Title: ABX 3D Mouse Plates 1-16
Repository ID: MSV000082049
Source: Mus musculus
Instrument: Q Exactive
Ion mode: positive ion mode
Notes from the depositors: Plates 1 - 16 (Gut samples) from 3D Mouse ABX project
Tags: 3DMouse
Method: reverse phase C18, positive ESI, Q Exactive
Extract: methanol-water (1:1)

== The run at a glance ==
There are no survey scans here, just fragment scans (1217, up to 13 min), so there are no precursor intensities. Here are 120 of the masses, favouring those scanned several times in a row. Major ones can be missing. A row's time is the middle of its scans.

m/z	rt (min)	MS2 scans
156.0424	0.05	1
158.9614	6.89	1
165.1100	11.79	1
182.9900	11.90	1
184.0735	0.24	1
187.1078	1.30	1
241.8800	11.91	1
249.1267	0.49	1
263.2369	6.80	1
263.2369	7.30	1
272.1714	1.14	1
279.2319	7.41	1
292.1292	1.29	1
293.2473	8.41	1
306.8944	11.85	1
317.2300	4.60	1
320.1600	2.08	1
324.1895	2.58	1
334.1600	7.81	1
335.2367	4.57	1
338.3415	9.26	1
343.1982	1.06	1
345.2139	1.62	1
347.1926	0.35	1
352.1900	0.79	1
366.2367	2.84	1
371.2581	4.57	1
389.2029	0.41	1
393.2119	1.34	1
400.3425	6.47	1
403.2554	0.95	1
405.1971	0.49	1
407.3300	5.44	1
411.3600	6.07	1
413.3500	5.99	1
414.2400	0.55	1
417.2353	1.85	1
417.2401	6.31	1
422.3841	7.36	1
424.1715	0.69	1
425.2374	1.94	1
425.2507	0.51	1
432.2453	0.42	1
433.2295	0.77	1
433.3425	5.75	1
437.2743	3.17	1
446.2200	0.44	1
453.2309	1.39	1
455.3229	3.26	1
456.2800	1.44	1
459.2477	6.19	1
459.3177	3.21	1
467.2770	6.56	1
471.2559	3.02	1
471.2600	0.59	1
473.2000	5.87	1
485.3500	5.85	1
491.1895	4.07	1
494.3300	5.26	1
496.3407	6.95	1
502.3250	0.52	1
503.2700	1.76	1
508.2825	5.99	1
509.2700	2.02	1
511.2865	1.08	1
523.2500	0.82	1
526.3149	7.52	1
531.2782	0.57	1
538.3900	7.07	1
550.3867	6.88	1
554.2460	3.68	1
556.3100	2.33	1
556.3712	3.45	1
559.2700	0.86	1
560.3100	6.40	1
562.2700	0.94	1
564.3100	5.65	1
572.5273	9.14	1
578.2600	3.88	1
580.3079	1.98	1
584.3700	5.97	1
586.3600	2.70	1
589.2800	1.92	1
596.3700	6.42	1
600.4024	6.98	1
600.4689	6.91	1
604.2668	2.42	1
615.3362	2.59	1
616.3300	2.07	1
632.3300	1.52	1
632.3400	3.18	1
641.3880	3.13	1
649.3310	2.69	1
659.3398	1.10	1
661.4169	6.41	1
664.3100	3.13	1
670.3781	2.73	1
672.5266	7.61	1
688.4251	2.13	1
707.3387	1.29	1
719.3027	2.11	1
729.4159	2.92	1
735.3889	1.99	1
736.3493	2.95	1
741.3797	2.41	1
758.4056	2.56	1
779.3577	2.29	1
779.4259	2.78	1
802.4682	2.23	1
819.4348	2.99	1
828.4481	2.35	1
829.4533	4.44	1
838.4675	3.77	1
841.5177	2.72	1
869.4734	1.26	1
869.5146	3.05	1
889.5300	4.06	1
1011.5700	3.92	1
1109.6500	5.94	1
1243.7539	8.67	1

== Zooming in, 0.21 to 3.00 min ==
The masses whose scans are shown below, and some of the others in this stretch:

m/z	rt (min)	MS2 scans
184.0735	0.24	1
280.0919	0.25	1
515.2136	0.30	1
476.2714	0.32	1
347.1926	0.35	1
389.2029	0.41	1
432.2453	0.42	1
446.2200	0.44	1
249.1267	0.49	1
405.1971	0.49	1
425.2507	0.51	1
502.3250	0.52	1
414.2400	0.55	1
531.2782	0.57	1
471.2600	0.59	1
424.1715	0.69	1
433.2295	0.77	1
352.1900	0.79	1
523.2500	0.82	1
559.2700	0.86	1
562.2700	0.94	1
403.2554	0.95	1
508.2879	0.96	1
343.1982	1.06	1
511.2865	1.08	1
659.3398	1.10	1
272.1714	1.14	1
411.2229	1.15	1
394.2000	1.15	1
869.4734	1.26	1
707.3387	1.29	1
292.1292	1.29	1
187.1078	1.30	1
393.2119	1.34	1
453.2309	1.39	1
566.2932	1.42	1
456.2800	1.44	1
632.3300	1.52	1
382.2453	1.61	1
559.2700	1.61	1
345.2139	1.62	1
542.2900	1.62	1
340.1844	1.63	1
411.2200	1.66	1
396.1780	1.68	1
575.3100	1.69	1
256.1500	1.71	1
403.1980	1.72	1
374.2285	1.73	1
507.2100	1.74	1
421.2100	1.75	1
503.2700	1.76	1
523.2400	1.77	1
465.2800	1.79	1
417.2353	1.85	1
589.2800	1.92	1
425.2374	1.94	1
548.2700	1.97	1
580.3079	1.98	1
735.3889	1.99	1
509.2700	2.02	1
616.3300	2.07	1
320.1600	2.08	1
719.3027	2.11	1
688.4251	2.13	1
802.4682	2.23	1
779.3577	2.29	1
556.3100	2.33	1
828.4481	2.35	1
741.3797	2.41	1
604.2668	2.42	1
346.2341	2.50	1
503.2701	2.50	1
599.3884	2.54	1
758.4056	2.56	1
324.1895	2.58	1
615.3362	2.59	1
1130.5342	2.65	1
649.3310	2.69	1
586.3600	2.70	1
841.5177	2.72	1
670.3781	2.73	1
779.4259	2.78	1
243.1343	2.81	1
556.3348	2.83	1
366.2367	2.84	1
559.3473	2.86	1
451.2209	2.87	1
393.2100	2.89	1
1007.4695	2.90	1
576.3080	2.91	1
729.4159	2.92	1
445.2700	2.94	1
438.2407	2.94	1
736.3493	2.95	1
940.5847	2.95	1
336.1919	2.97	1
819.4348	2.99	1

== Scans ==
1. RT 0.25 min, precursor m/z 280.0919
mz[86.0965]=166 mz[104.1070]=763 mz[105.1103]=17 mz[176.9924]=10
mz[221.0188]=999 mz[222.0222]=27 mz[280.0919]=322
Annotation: Best structure, with high confidence: Glycero-3-phosphocholine, C[N+](C)(C)CCOP(=O)([O-])OCC(O)CO (C8H20NO6P, [M+Na]+). Class: Glycerophospholipids.
Candidates for C8H20NO6P [M+Na]+, with the chance of each: Glycero-3-phosphocholine, C[N+](C)(C)CCOP(=O)([O-])OCC(O)CO 0.98; not listed 0.02
Assigned peaks: 86.0965 C5H12N+; 104.1070 C5H14NO+ choline; 221.0188 C5H11NaO6P+ (loss of C3H9N); 280.0919 C8H20NNaO6P+ precursor

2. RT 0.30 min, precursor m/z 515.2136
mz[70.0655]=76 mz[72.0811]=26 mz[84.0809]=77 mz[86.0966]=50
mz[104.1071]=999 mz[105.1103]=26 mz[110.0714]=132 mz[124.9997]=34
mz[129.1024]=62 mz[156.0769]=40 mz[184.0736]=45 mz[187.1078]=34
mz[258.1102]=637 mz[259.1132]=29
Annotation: Comes out with scan 1, and together they fit one molecule, C8H20NO6P, as [M+Na]+ there and [2M+H]+ here. That would make the ion C16H41N2O12P2+.
Assigned peaks: 70.0655 C4H8N+; 84.0809 C5H10N+; 86.0966 C5H12N+; 104.1071 C5H14NO+; 184.0736 C5H15NO4P+; 258.1102 C8H21NO6P+

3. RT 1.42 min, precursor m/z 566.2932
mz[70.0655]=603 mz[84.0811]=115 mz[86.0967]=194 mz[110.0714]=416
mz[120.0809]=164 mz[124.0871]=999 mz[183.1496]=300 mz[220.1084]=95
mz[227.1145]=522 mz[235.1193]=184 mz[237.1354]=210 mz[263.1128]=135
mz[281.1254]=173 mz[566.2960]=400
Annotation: Ion C25H40N7O8+, likely [M+H]+ of C25H39N7O8; structure open.
Assigned peaks: 70.0655 C4H8N+; 84.0811 C5H10N+; 86.0967 C5H12N+; 110.0714 C5H8N3+; 120.0809 C8H10N+; 124.0871 C6H10N3+; 183.1496 C10H19N2O+; 220.1084 C11H14N3O2+; 227.1145 C9H15N4O3+; 235.1193 C11H15N4O2+; 237.1354 C11H17N4O2+; 263.1128 C11H19O7+; 281.1254 C12H17N4O4+; 566.2960 C25H40N7O8+ precursor

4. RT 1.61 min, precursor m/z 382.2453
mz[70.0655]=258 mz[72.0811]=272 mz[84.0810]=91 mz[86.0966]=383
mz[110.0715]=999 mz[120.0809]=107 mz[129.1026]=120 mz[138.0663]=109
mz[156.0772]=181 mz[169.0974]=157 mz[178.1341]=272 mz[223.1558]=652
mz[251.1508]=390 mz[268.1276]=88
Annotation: Tentatively CCC(C)C(NC(=O)C(Cc1cnc[nH]1)NC(=O)C(N)CC(C)C)C(=O)O or a related isomer (C18H31N5O4, [M+H]+).
Assigned peaks: 70.0655 C4H8N+; 72.0811 C4H10N+; 84.0810 C5H10N+; 86.0966 C5H12N+; 110.0715 C5H8N3+; 120.0809 C8H10N+; 138.0663 C6H8N3O+; 156.0772 C6H10N3O2+; 169.0974 C8H13N2O2+; 178.1341 C10H16N3+; 223.1558 C11H19N4O+; 251.1508 C12H19N4O2+

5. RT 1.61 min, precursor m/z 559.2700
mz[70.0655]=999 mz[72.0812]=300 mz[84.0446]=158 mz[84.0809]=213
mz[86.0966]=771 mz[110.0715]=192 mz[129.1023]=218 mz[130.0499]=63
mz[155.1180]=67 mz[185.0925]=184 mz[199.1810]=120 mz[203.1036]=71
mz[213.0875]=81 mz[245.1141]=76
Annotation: Formula candidates: C27H39N6O5S+, score 0.09. Low-mass fragments fit 155.1180 C8H15N2O+, 130.0499 C5H8NO3+, 110.0715 C5H8N3+, 86.0966 C5H12N+, 84.0809 C5H10N+, 84.0446 C4H6NO+, 72.0812 C4H10N+, 70.0655 C4H8N+. Commonly read as 110.0715 (histidine immonium), 86.0966 (leucine or isoleucine immonium), 84.0809 (lysine or pipecolate immonium), though other structures fit.

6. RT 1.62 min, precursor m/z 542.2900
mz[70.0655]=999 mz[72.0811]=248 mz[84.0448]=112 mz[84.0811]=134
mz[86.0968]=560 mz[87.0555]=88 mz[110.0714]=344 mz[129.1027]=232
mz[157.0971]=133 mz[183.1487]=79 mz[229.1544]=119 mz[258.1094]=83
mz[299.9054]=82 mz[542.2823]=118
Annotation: Formula candidates: C26H44N3O7S+, score 0.17. Low-mass fragments fit 157.0971 C7H13N2O2+, 110.0714 C5H8N3+, 87.0555 C3H7N2O+, 86.0968 C5H12N+, 84.0811 C5H10N+, 84.0448 C4H6NO+, 72.0811 C4H10N+, 70.0655 C4H8N+. Commonly read as 110.0714 (histidine immonium), 86.0968 (leucine or isoleucine immonium), 70.0655 (proline immonium), though other structures fit.

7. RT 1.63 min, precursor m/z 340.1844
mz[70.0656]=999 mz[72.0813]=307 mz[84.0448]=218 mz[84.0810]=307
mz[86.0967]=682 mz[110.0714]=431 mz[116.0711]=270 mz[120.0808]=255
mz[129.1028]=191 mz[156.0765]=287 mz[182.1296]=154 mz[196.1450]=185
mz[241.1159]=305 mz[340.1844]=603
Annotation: Ion C14H27N3NaO5+, likely [M+Na]+ of C14H27N3O5; structure open.
Assigned peaks: 70.0656 C4H8N+; 72.0813 C4H10N+; 84.0448 C4H6NO+; 84.0810 C5H10N+; 86.0967 C5H12N+; 110.0714 C5H8N3+; 116.0711 C5H10NO2+; 120.0808 C8H10N+; 156.0765 C6H10N3O2+; 182.1296 C9H16N3O+; 196.1450 C10H18N3O+; 241.1159 C9H18N2NaO4+ (loss of C5H9NO); 340.1844 C14H27N3NaO5+ precursor

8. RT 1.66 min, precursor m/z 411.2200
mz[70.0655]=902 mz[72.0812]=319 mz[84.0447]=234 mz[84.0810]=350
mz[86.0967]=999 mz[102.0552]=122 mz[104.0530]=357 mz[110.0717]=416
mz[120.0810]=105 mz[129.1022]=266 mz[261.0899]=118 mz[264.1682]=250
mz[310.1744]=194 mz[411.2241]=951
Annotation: Ion C17H32N4NaO6+, likely [M+Na]+ of C17H32N4O6; structure open. This scan alone may not settle the call.
Assigned peaks: 70.0655 C4H8N+; 72.0812 C4H10N+; 84.0447 C4H6NO+; 84.0810 C5H10N+; 86.0967 C5H12N+; 102.0552 C4H8NO2+; 110.0717 C5H8N3+; 120.0810 C8H10N+; 264.1682 C12H23N3NaO2+; 310.1744 C13H25N3NaO4+; 411.2241 C17H32N4NaO6+ precursor

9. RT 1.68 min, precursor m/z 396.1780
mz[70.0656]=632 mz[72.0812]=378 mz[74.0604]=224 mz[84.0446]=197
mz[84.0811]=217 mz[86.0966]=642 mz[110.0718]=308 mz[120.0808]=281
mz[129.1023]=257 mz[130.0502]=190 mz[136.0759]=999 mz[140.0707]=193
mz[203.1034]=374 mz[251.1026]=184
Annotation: Ion C18H26N3O7+, likely [M+H]+ of C18H25N3O7; structure open. This scan alone may not settle the call.
Candidates for C18H25N3O7 [M+H]+, with the chance of each: Thr-Glu-Phe, CC(O)C(N)C(=O)NC(CCC(=O)O)C(=O)NC(Cc1ccccc1)C(=O)O 0.44; Glu-Thr-Phe, CC(O)C(NC(=O)C(N)CCC(=O)O)C(=O)NC(Cc1ccccc1)C(=O)O 0.05; not listed 0.51
Assigned peaks: 70.0656 C4H8N+; 72.0812 C4H10N+; 74.0604 C3H8NO+; 84.0446 C4H6NO+; 84.0811 C5H10N+; 86.0966 C5H12N+; 110.0718 C5H8N3+; 120.0808 C8H10N+; 130.0502 C5H8NO3+; 136.0759 C8H10NO+; 140.0707 C7H10NO2+; 203.1034 C8H15N2O4+; 251.1026 C12H15N2O4+

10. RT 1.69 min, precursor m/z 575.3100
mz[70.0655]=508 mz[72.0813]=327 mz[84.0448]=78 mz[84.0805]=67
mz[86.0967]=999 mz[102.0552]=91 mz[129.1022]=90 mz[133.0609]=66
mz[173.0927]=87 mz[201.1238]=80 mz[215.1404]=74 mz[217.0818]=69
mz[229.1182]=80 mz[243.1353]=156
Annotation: Low-mass fragments fit 173.0927 C7H13N2O3+, 102.0552 C4H8NO2+, 86.0967 C5H12N+, 84.0805 C5H10N+, 84.0448 C4H6NO+, 72.0813 C4H10N+, 70.0655 C4H8N+. Commonly read as 86.0967 (leucine or isoleucine immonium), 70.0655 (proline immonium), though other structures fit.

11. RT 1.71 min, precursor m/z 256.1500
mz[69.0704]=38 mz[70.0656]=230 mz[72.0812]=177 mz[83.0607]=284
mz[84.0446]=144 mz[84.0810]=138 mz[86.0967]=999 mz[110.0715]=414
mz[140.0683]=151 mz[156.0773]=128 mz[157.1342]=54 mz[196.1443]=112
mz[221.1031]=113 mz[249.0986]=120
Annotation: Low-mass fragments fit 157.1342 C8H17N2O+, 110.0715 C5H8N3+, 86.0967 C5H12N+, 84.0810 C5H10N+, 84.0446 C4H6NO+, 83.0607 C4H7N2+, 72.0812 C4H10N+, 70.0656 C4H8N+. Commonly read as 110.0715 (histidine immonium), 86.0967 (leucine or isoleucine immonium), 70.0656 (proline immonium), though other structures fit.

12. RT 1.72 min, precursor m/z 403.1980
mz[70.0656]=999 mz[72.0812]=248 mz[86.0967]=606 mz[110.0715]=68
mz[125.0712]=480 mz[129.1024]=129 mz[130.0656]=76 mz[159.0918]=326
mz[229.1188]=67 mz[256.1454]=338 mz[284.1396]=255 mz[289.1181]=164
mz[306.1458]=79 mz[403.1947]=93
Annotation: Tentatively CC(O)C(NC(=O)C(Cc1c[nH]c2ccccc12)NC(=O)C1CCCN1)C(=O)O or a related isomer (C20H26N4O5, [M+H]+).
Assigned peaks: 70.0656 C4H8N+; 72.0812 C4H10N+; 86.0967 C5H12N+; 110.0715 C5H8N3+; 125.0712 C6H9N2O+; 130.0656 C9H8N+; 159.0918 C10H11N2+; 229.1188 C10H17N2O4+; 256.1454 C15H18N3O+; 284.1396 C16H18N3O2+; 289.1181 C15H17N2O4+; 306.1458 C15H20N3O4+ (loss of C5H7NO); 403.1947 C20H27N4O5+ precursor

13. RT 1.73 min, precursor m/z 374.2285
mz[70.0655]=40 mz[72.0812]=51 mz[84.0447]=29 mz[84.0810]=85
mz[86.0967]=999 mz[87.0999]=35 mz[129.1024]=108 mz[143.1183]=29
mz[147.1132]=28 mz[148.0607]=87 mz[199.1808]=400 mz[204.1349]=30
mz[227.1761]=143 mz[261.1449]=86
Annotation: Tentatively Ile-Ile-Glu, CCC(C)C(N)C(=O)NC(C(=O)NC(CCC(=O)O)C(=O)O)C(C)CC or a related isomer (C17H31N3O6, [M+H]+).
Candidates for C17H31N3O6 [M+H]+, with the chance of each: Ile-Ile-Glu, CCC(C)C(N)C(=O)NC(C(=O)NC(CCC(=O)O)C(=O)O)C(C)CC 0.17; Leu-Leu-Glu, CC(C)CC(N)C(=O)NC(CC(C)C)C(=O)NC(CCC(=O)O)C(=O)O 0.10; Ile-Leu-Glu, CCC(C)C(N)C(=O)NC(CC(C)C)C(=O)NC(CCC(=O)O)C(=O)O 0.07; Leu-Ile-Glu, CCC(C)C(NC(=O)C(N)CC(C)C)C(=O)NC(CCC(=O)O)C(=O)O 0.05; not listed 0.61
Assigned peaks: 72.0812 C4H10N+; 84.0810 C5H10N+; 86.0967 C5H12N+; 148.0607 C5H10NO4+; 199.1808 C11H23N2O+; 227.1761 C12H23N2O2+; 261.1449 C11H21N2O5+

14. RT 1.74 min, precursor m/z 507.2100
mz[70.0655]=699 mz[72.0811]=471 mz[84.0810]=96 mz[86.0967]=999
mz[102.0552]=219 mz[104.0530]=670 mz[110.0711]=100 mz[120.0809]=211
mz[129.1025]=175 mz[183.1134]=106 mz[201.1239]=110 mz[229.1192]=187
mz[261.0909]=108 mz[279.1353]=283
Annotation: Low-mass fragments fit 120.0809 C8H10N+, 110.0711 C5H8N3+, 102.0552 C4H8NO2+, 86.0967 C5H12N+, 84.0810 C5H10N+, 72.0811 C4H10N+, 70.0655 C4H8N+. Commonly read as 120.0809 (phenylalanine immonium), 86.0967 (leucine or isoleucine immonium), 70.0655 (proline immonium), though other structures fit.

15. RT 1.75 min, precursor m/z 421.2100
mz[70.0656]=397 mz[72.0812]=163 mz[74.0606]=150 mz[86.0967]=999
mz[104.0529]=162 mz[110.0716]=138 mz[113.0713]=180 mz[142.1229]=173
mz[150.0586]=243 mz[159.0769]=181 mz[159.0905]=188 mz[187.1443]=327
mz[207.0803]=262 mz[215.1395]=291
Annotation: Ion C17H33N4O6S+, likely [M+H]+ of C17H32N4O6S; structure open.
Assigned peaks: 70.0656 C4H8N+; 72.0812 C4H10N+; 74.0606 C3H8NO+; 86.0967 C5H12N+; 104.0529 C4H10NS+; 110.0716 C5H8N3+; 113.0713 C5H9N2O+; 142.1229 C8H16NO+; 150.0586 C5H12NO2S+; 159.0769 C6H11N2O3+; 187.1443 C9H19N2O2+; 215.1395 C10H19N2O3+

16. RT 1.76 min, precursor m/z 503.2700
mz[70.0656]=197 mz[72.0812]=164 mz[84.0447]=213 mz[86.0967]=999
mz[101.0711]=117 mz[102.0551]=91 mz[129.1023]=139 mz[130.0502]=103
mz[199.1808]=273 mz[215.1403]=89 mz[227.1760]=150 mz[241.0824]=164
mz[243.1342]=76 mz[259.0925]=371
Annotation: Tentative composition C22H39N4O9+.
Candidates for C22H38N4O9 [M+H]+, with the chance of each: CC(C)CC(N)C(=O)NC(CC(C)C)C(=O)NC(CCC(=O)O)C(=O)NC(CCC(=O)O)C(=O)O (in silico) 0.14; not listed 0.86
Assigned peaks: 70.0656 C4H8N+; 72.0812 C4H10N+; 84.0447 C4H6NO+; 86.0967 C5H12N+; 101.0711 C4H9N2O+; 102.0551 C4H8NO2+; 130.0502 C5H8NO3+; 199.1808 C11H23N2O+; 227.1760 C12H23N2O2+; 241.0824 C10H13N2O5+; 243.1342 C11H19N2O4+; 259.0925 C10H15N2O6+

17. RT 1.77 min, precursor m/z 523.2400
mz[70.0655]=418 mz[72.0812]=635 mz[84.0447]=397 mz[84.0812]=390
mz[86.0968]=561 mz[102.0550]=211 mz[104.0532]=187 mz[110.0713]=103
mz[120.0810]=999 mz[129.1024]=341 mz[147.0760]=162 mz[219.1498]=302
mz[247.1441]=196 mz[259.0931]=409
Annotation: Tentative composition C24H35N4O9+.
Assigned peaks: 70.0655 C4H8N+; 72.0812 C4H10N+; 84.0447 C4H6NO+; 84.0812 C5H10N+; 86.0968 C5H12N+; 102.0550 C4H8NO2+; 110.0713 C5H8N3+; 120.0810 C8H10N+; 147.0760 C5H11N2O3+; 219.1498 C13H19N2O+; 247.1441 C14H19N2O2+; 259.0931 C10H15N2O6+

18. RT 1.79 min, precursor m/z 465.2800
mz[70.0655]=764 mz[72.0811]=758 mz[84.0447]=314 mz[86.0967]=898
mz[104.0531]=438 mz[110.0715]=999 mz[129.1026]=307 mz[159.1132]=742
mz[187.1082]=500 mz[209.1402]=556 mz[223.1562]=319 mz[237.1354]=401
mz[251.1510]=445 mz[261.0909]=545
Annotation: Ion C22H37N6O5+, likely [M+H]+ of C22H36N6O5; structure open. This scan alone may not settle the call.
Candidates for C22H36N6O5 [M+H]+, with the chance of each: CCC(C)C(NC(=O)C(NC(=O)C1CCCN1C(=O)C(N)Cc1cnc[nH]1)C(C)C)C(=O)O (in silico) 0.06; CC(C)CC(NC(=O)C(NC(=O)C1CCCN1C(=O)C(N)Cc1cnc[nH]1)C(C)C)C(=O)O (in silico) 0.05; not listed 0.89
Assigned peaks: 70.0655 C4H8N+; 72.0811 C4H10N+; 84.0447 C4H6NO+; 86.0967 C5H12N+; 110.0715 C5H8N3+; 159.1132 C7H15N2O2+; 187.1082 C8H15N2O3+; 209.1402 C10H17N4O+; 223.1562 C11H19N4O+; 237.1354 C11H17N4O2+; 251.1510 C12H19N4O2+

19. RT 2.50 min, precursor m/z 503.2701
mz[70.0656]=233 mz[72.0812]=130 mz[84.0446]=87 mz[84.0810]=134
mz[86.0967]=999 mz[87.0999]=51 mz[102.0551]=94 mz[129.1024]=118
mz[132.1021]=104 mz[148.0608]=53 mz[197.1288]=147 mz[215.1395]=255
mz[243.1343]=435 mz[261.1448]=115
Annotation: The ion is C22H39N4O9+. Class: Polypeptides.
Assigned peaks: 70.0656 C4H8N+; 72.0812 C4H10N+; 84.0446 C4H6NO+; 84.0810 C5H10N+; 86.0967 C5H12N+; 102.0551 C4H8NO2+; 132.1021 C6H14NO2+; 148.0608 C5H10NO4+; 197.1288 C10H17N2O2+; 215.1395 C10H19N2O3+; 243.1343 C11H19N2O4+; 261.1448 C11H21N2O5+

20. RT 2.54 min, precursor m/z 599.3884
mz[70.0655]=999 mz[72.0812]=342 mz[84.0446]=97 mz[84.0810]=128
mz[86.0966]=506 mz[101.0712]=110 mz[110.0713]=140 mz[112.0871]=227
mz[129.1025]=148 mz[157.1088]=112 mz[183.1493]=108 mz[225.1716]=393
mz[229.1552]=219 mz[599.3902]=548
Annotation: Ion C27H51N8O7+, likely [M+H]+ of C27H50N8O7; structure open.
Assigned peaks: 70.0655 C4H8N+; 72.0812 C4H10N+; 84.0446 C4H6NO+; 84.0810 C5H10N+; 86.0966 C5H12N+; 101.0712 C4H9N2O+; 110.0713 C5H8N3+; 112.0871 C5H10N3+; 157.1088 C6H13N4O+; 183.1493 C10H19N2O+; 225.1716 C11H21N4O+; 229.1552 C11H21N2O3+; 599.3902 C27H51N8O7+ precursor

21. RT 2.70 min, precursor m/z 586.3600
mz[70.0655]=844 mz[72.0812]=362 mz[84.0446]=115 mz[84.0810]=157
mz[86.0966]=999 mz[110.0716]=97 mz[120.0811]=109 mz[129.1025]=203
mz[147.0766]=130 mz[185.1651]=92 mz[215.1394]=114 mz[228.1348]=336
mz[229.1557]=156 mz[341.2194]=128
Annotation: Ion C31H48N5O6+, likely [M+H]+ of C31H47N5O6; structure open.
Assigned peaks: 70.0655 C4H8N+; 72.0812 C4H10N+; 84.0446 C4H6NO+; 84.0810 C5H10N+; 86.0966 C5H12N+; 110.0716 C5H8N3+; 120.0811 C8H10N+; 147.0766 C5H11N2O3+; 185.1651 C10H21N2O+; 215.1394 C10H19N2O3+; 228.1348 C10H18N3O3+; 229.1557 C11H21N2O3+; 341.2194 C16H29N4O4+

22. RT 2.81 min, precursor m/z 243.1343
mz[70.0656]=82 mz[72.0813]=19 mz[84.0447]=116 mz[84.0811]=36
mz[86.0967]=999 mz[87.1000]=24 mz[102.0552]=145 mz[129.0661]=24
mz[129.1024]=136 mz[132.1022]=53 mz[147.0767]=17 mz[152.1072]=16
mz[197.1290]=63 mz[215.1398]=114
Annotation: Level 3: related to the [M+H]+ ion of Leu-Glu, CC(C)CC(N)C(=O)NC(CCC(=O)O)C(=O)O, with -H2O (-18.0106 Da). Ion formula C11H19N2O4+. The formula is firmer than the structure.
Assigned peaks: 70.0656 C4H8N+; 72.0813 C4H10N+; 84.0447 C4H6NO+; 84.0811 C5H10N+; 86.0967 C5H12N+; 102.0552 C4H8NO2+; 129.0661 C5H9N2O2+; 147.0767 C5H11N2O3+ (loss of C6H8O); 197.1290 C10H17N2O2+ (loss of CH2O2); 215.1398 C10H19N2O3+ (loss of CO)

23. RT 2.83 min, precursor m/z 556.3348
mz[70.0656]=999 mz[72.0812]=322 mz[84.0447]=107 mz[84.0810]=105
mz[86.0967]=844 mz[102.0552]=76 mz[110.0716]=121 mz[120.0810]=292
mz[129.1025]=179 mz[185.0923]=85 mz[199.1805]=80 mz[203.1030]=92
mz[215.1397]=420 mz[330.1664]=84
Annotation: Tentative composition C26H46N5O8+.
Assigned peaks: 70.0656 C4H8N+; 72.0812 C4H10N+; 84.0447 C4H6NO+; 84.0810 C5H10N+; 86.0967 C5H12N+; 102.0552 C4H8NO2+; 110.0716 C5H8N3+; 120.0810 C8H10N+; 185.0923 C8H13N2O3+; 199.1805 C11H23N2O+; 203.1030 C8H15N2O4+; 215.1397 C10H19N2O3+; 330.1664 C14H24N3O6+

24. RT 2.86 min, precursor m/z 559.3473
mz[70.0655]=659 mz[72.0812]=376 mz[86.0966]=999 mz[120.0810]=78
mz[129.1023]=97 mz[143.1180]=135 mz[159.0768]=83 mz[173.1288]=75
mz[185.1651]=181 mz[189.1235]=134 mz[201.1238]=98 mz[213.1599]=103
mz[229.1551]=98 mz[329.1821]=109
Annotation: Ion C25H47N6O8+, likely [M+H]+ of C25H46N6O8; structure open. This scan alone may not settle the call.
Candidates for C25H46N6O8 [M+H]+, with the chance of each: CC(C)CC(NC(=O)C(CCC(=O)O)NC(=O)C(C)N)C(=O)NC(C(=O)NC(CCCCN)C(=O)O)C(C)C (in silico) 0.12; not listed 0.88
Assigned peaks: 70.0655 C4H8N+; 72.0812 C4H10N+; 86.0966 C5H12N+; 120.0810 C8H10N+; 143.1180 C7H15N2O+; 159.0768 C6H11N2O3+; 173.1288 C8H17N2O2+; 185.1651 C10H21N2O+; 189.1235 C8H17N2O3+; 201.1238 C9H17N2O3+; 213.1599 C11H21N2O2+; 229.1551 C11H21N2O3+; 329.1821 C14H25N4O5+

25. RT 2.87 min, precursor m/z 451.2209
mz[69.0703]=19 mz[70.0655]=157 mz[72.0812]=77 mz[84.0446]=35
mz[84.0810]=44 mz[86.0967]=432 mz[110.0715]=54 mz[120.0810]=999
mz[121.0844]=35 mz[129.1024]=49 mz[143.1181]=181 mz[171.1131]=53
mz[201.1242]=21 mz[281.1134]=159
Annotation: Ion C21H31N4O7+, likely [M+H]+ of C21H30N4O7; structure open. This scan alone may not settle the call.
Assigned peaks: 70.0655 C4H8N+; 72.0812 C4H10N+; 84.0810 C5H10N+; 86.0967 C5H12N+; 110.0715 C5H8N3+; 120.0810 C8H10N+; 143.1181 C7H15N2O+; 171.1131 C8H15N2O2+; 281.1134 C13H17N2O5+

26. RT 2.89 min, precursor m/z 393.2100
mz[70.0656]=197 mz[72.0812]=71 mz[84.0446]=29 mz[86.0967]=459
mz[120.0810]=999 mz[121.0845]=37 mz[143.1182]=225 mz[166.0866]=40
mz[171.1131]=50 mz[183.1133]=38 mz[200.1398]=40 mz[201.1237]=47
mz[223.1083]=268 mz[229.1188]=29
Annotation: Formula candidates: C14H29N6O7+, score 0.11. Low-mass fragments fit 143.1182 C7H15N2O+, 120.0810 C8H10N+, 86.0967 C5H12N+, 72.0812 C4H10N+, 70.0656 C4H8N+. Commonly read as 120.0810 (phenylalanine immonium), 86.0967 (leucine or isoleucine immonium), 70.0656 (proline immonium), though other structures fit.

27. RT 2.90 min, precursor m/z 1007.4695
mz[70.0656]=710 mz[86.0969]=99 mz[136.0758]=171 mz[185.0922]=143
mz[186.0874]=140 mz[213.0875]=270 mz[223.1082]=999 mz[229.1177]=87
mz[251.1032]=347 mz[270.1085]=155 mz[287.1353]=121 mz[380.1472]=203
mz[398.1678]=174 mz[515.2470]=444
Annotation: Tentative composition C44H67N10O17+.
Assigned peaks: 70.0656 C4H8N+; 86.0969 C5H12N+; 136.0758 C8H10NO+; 185.0922 C8H13N2O3+; 186.0874 C7H12N3O3+; 213.0875 C9H13N2O4+; 223.1082 C11H15N2O3+; 229.1177 C10H17N2O4+; 251.1032 C12H15N2O4+; 270.1085 C11H16N3O5+

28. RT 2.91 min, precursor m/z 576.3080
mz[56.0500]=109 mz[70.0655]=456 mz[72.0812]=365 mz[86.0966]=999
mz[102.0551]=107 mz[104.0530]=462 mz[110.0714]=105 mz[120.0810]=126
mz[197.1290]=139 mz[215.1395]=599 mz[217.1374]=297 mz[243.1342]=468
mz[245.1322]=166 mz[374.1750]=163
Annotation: Tentative composition C25H46N5O8S+.
Assigned peaks: 56.0500 C3H6N+; 70.0655 C4H8N+; 72.0812 C4H10N+; 86.0966 C5H12N+; 102.0551 C4H8NO2+; 104.0530 C4H10NS+; 110.0714 C5H8N3+; 120.0810 C8H10N+; 197.1290 C10H17N2O2+; 215.1395 C10H19N2O3+; 217.1374 C10H21N2OS+; 243.1342 C11H19N2O4+; 374.1750 C16H28N3O5S+

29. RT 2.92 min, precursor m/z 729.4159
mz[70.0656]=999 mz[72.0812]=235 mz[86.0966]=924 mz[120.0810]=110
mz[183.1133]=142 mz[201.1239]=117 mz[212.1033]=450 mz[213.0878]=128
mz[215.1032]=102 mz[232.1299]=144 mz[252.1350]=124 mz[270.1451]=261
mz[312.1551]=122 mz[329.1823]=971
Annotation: Tentative composition C32H57N8O11+.
Assigned peaks: 70.0656 C4H8N+; 72.0812 C4H10N+; 86.0966 C5H12N+; 120.0810 C8H10N+; 183.1133 C9H15N2O2+; 201.1239 C9H17N2O3+; 212.1033 C9H14N3O3+; 215.1032 C9H15N2O4+; 252.1350 C12H18N3O3+; 270.1451 C12H20N3O4+; 312.1551 C14H22N3O5+

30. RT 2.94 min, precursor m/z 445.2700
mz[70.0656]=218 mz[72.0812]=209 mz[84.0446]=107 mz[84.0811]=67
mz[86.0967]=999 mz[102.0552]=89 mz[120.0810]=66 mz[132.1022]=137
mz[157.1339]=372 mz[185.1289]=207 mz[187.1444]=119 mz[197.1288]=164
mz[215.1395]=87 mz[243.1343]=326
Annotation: Formula candidates: C25H37N2O5+, score 0.76. Assuming C25H37N2O5+: fragments: 243.1343 C11H19N2O4+, 215.1395 C10H19N2O3+, 197.1288 C10H17N2O2+, 187.1444 C9H19N2O2+, 185.1289 C9H17N2O2+, 157.1339 C8H17N2O+, 132.1022 C6H14NO2+, 120.0810 C8H10N+, 102.0552 C4H8NO2+, 86.0967 C5H12N+, 84.0811 C5H10N+, 84.0446 C4H6NO+, 72.0812 C4H10N+, 70.0656 C4H8N+.

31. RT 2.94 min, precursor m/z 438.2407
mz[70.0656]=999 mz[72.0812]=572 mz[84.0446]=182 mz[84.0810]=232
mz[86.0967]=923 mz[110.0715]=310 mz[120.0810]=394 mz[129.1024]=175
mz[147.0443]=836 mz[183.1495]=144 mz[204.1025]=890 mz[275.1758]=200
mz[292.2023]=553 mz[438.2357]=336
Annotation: Tentatively Dicoumaroyl Spermidine, O=C(C=Cc1ccc(O)cc1)NCCCCNCCCNC(=O)C=Cc1ccc(O)cc1 (C25H31N3O4, [M+H]+).
Candidates for C25H31N3O4 [M+H]+, with the chance of each: Dicoumaroyl Spermidine, O=C(C=Cc1ccc(O)cc1)NCCCCNCCCNC(=O)C=Cc1ccc(O)cc1 0.66; O=C1CC(c2ccc(O)cc2)NCCCN(C(=O)C=Cc2ccc(O)cc2)CCCCN1 0.05; NCCCNCCCCN(C(=O)C=Cc1ccc(O)cc1)C(=O)C=Cc1ccc(O)cc1 0.03; not listed 0.26
Assigned peaks: 70.0656 C4H8N+; 72.0812 C4H10N+; 84.0446 C4H6NO+; 84.0810 C5H10N+; 86.0967 C5H12N+; 110.0715 C5H8N3+; 120.0810 C8H10N+; 147.0443 C9H7O2+; 183.1495 C10H19N2O+; 204.1025 C12H14NO2+; 275.1758 C16H23N2O2+; 292.2023 C16H26N3O2+; 438.2357 C25H32N3O4+ precursor

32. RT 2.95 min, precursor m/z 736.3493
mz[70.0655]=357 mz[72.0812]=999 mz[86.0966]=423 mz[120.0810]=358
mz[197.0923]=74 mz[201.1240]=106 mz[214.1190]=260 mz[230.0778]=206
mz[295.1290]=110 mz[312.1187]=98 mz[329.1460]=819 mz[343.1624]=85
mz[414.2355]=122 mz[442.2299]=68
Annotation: Ion C33H50N7O12+, likely [M+H]+ of C33H49N7O12; structure open.
Candidates for C33H49N7O12 [M+H]+, with the chance of each: CCC(C)C(NC(=O)C(CC(=O)O)NC(=O)C(CC(N)=O)NC(=O)C(N)C(C)C)C(=O)NC(Cc1ccccc1)C(=O)NC(CCC(=O)O)C(=O)O (in silico) 0.10; not listed 0.90
Assigned peaks: 70.0655 C4H8N+; 72.0812 C4H10N+; 86.0966 C5H12N+; 120.0810 C8H10N+; 197.0923 C9H13N2O3+; 201.1240 C9H17N2O3+; 214.1190 C9H16N3O3+; 230.0778 C8H12N3O5+; 295.1290 C14H19N2O5+; 312.1187 C13H18N3O6+; 343.1624 C14H23N4O6+

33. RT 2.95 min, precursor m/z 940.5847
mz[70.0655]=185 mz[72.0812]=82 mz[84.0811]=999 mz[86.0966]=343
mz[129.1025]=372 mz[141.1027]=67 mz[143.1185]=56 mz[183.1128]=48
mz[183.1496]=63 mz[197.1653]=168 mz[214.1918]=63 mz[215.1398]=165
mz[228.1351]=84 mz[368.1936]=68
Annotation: Ion C43H78N11O12+, likely [M+H]+ of C43H77N11O12; structure open.
Assigned peaks: 70.0655 C4H8N+; 72.0812 C4H10N+; 84.0811 C5H10N+; 86.0966 C5H12N+; 141.1027 C7H13N2O+; 143.1185 C7H15N2O+; 183.1128 C9H15N2O2+; 183.1496 C10H19N2O+; 197.1653 C11H21N2O+; 214.1918 C11H24N3O+; 215.1398 C10H19N2O3+; 228.1351 C10H18N3O3+

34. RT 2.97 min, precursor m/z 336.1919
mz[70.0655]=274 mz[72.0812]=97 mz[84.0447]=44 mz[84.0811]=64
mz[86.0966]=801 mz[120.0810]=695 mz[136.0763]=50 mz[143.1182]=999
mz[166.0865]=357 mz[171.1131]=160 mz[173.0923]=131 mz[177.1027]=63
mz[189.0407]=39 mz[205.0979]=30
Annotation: Tentatively Gly-Leu-Phe, CC(C)CC(NC(=O)CN)C(=O)NC(Cc1ccccc1)C(=O)O or a related isomer (C17H25N3O4, [M+H]+).
Candidates for C17H25N3O4 [M+H]+, with the chance of each: Gly-Leu-Phe, CC(C)CC(NC(=O)CN)C(=O)NC(Cc1ccccc1)C(=O)O 0.29; Gly-Phe-Leu, CC(C)CC(NC(=O)C(Cc1ccccc1)NC(=O)CN)C(=O)O 0.05; Gly-Phe-Ile, CCC(C)C(NC(=O)C(Cc1ccccc1)NC(=O)CN)C(=O)O 0.05; Gly-Ile-Phe, CCC(C)C(NC(=O)CN)C(=O)NC(Cc1ccccc1)C(=O)O 0.05; not listed 0.56
Assigned peaks: 70.0655 C4H8N+; 72.0812 C4H10N+; 84.0447 C4H6NO+; 84.0811 C5H10N+; 86.0966 C5H12N+; 120.0810 C8H10N+; 136.0763 C8H10NO+; 143.1182 C7H15N2O+; 166.0865 C9H12NO2+; 171.1131 C8H15N2O2+; 173.0923 C7H13N2O3+; 177.1027 C10H13N2O+

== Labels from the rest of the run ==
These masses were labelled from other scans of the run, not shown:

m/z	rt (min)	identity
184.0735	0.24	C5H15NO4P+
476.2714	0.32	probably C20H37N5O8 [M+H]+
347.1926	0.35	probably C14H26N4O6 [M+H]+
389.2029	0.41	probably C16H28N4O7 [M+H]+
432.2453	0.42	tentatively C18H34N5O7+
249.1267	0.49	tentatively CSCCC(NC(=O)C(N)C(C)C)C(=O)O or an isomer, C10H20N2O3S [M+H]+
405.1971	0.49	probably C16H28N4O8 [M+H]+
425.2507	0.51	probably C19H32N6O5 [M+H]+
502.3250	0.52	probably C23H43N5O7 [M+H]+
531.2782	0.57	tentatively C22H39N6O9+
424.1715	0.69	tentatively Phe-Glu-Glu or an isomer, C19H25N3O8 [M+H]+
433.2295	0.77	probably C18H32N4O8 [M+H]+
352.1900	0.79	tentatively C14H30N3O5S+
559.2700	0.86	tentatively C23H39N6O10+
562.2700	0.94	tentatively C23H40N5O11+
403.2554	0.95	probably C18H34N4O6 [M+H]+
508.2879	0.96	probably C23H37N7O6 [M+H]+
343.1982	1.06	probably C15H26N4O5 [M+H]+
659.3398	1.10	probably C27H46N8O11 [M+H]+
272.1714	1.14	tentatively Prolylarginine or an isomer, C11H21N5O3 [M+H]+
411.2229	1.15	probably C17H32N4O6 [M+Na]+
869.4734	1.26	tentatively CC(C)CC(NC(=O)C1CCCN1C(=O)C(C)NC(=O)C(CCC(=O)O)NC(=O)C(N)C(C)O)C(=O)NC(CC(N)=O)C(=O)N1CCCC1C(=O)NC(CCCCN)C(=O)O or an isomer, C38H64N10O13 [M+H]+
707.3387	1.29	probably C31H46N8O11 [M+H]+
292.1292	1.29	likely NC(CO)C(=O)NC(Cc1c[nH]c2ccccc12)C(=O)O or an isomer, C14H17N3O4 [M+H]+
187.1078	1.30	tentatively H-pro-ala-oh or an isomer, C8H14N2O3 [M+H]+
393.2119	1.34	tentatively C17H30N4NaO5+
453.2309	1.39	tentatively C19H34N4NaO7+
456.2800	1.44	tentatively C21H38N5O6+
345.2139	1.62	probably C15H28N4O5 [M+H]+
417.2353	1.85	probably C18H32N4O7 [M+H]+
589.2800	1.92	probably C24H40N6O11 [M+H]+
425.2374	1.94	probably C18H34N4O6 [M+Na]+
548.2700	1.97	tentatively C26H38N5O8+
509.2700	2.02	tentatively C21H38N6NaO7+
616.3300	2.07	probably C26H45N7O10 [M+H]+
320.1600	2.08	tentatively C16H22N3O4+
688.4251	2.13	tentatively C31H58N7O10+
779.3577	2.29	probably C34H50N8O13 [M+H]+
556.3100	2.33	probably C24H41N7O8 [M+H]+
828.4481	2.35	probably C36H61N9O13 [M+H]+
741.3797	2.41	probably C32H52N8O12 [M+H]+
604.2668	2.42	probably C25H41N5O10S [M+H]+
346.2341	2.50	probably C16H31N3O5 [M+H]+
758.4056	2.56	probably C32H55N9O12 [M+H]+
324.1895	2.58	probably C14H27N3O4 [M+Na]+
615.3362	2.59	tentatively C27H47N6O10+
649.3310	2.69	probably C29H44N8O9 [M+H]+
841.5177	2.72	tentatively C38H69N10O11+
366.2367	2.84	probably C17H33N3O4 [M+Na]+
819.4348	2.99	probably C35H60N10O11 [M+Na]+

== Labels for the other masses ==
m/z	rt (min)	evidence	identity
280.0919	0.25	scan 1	Glycero-3-phosphocholine, C8H20NO6P [M+Na]+
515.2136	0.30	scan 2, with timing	probably [2M+H]+ of the molecule that gives 280.0919 (Glycero-3-phosphocholine)
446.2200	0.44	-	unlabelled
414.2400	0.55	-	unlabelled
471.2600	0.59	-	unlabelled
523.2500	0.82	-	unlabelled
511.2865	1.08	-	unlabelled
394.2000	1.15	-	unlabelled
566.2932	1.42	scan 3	probably C25H39N7O8 [M+H]+
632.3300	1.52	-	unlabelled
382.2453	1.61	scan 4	tentatively CCC(C)C(NC(=O)C(Cc1cnc[nH]1)NC(=O)C(N)CC(C)C)C(=O)O or an isomer, C18H31N5O4 [M+H]+
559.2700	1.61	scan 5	unlabelled
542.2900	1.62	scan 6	unlabelled
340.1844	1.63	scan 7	probably C14H27N3O5 [M+Na]+
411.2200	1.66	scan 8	probably C17H32N4O6 [M+Na]+
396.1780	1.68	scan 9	probably C18H25N3O7 [M+H]+
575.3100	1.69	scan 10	unlabelled
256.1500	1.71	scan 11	unlabelled
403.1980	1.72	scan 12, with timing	tentatively CC(O)C(NC(=O)C(Cc1c[nH]c2ccccc12)NC(=O)C1CCCN1)C(=O)O or an isomer, C20H26N4O5 [M+H]+, though it may just be [M+H-H2O]+ of the molecule that gives 421.2100 (C17H32N4O6S)
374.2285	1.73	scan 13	tentatively Ile-Ile-Glu or an isomer, C17H31N3O6 [M+H]+
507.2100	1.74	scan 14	unlabelled
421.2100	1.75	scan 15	probably C17H32N4O6S [M+H]+
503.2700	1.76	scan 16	tentatively C22H39N4O9+
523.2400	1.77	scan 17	tentatively C24H35N4O9+
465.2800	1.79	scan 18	probably C22H36N6O5 [M+H]+
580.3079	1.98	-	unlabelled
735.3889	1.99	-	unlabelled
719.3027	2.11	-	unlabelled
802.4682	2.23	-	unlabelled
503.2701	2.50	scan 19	C22H39N4O9+
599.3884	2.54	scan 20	probably C27H50N8O7 [M+H]+
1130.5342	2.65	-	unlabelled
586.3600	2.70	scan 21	probably C31H47N5O6 [M+H]+
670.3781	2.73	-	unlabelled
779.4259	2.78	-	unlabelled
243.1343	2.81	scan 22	C11H19N2O4+
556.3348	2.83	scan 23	tentatively C26H46N5O8+
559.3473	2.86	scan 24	probably C25H46N6O8 [M+H]+
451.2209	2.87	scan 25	probably C21H30N4O7 [M+H]+
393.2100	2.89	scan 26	unlabelled
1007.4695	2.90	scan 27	tentatively C44H67N10O17+
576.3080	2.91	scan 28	tentatively C25H46N5O8S+
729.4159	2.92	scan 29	tentatively C32H57N8O11+
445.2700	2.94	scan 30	unlabelled
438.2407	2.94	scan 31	tentatively Dicoumaroyl Spermidine, C25H31N3O4 [M+H]+
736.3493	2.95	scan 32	probably C33H49N7O12 [M+H]+
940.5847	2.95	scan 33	probably C43H77N11O12 [M+H]+
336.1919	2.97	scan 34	tentatively Gly-Leu-Phe or an isomer, C17H25N3O4 [M+H]+

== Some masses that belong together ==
- At 0.25 min, 2 masses probably come from one molecule, Glycero-3-phosphocholine (C8H20NO6P): 280.0919 [M+Na]+ and 515.2136 [2M+H]+.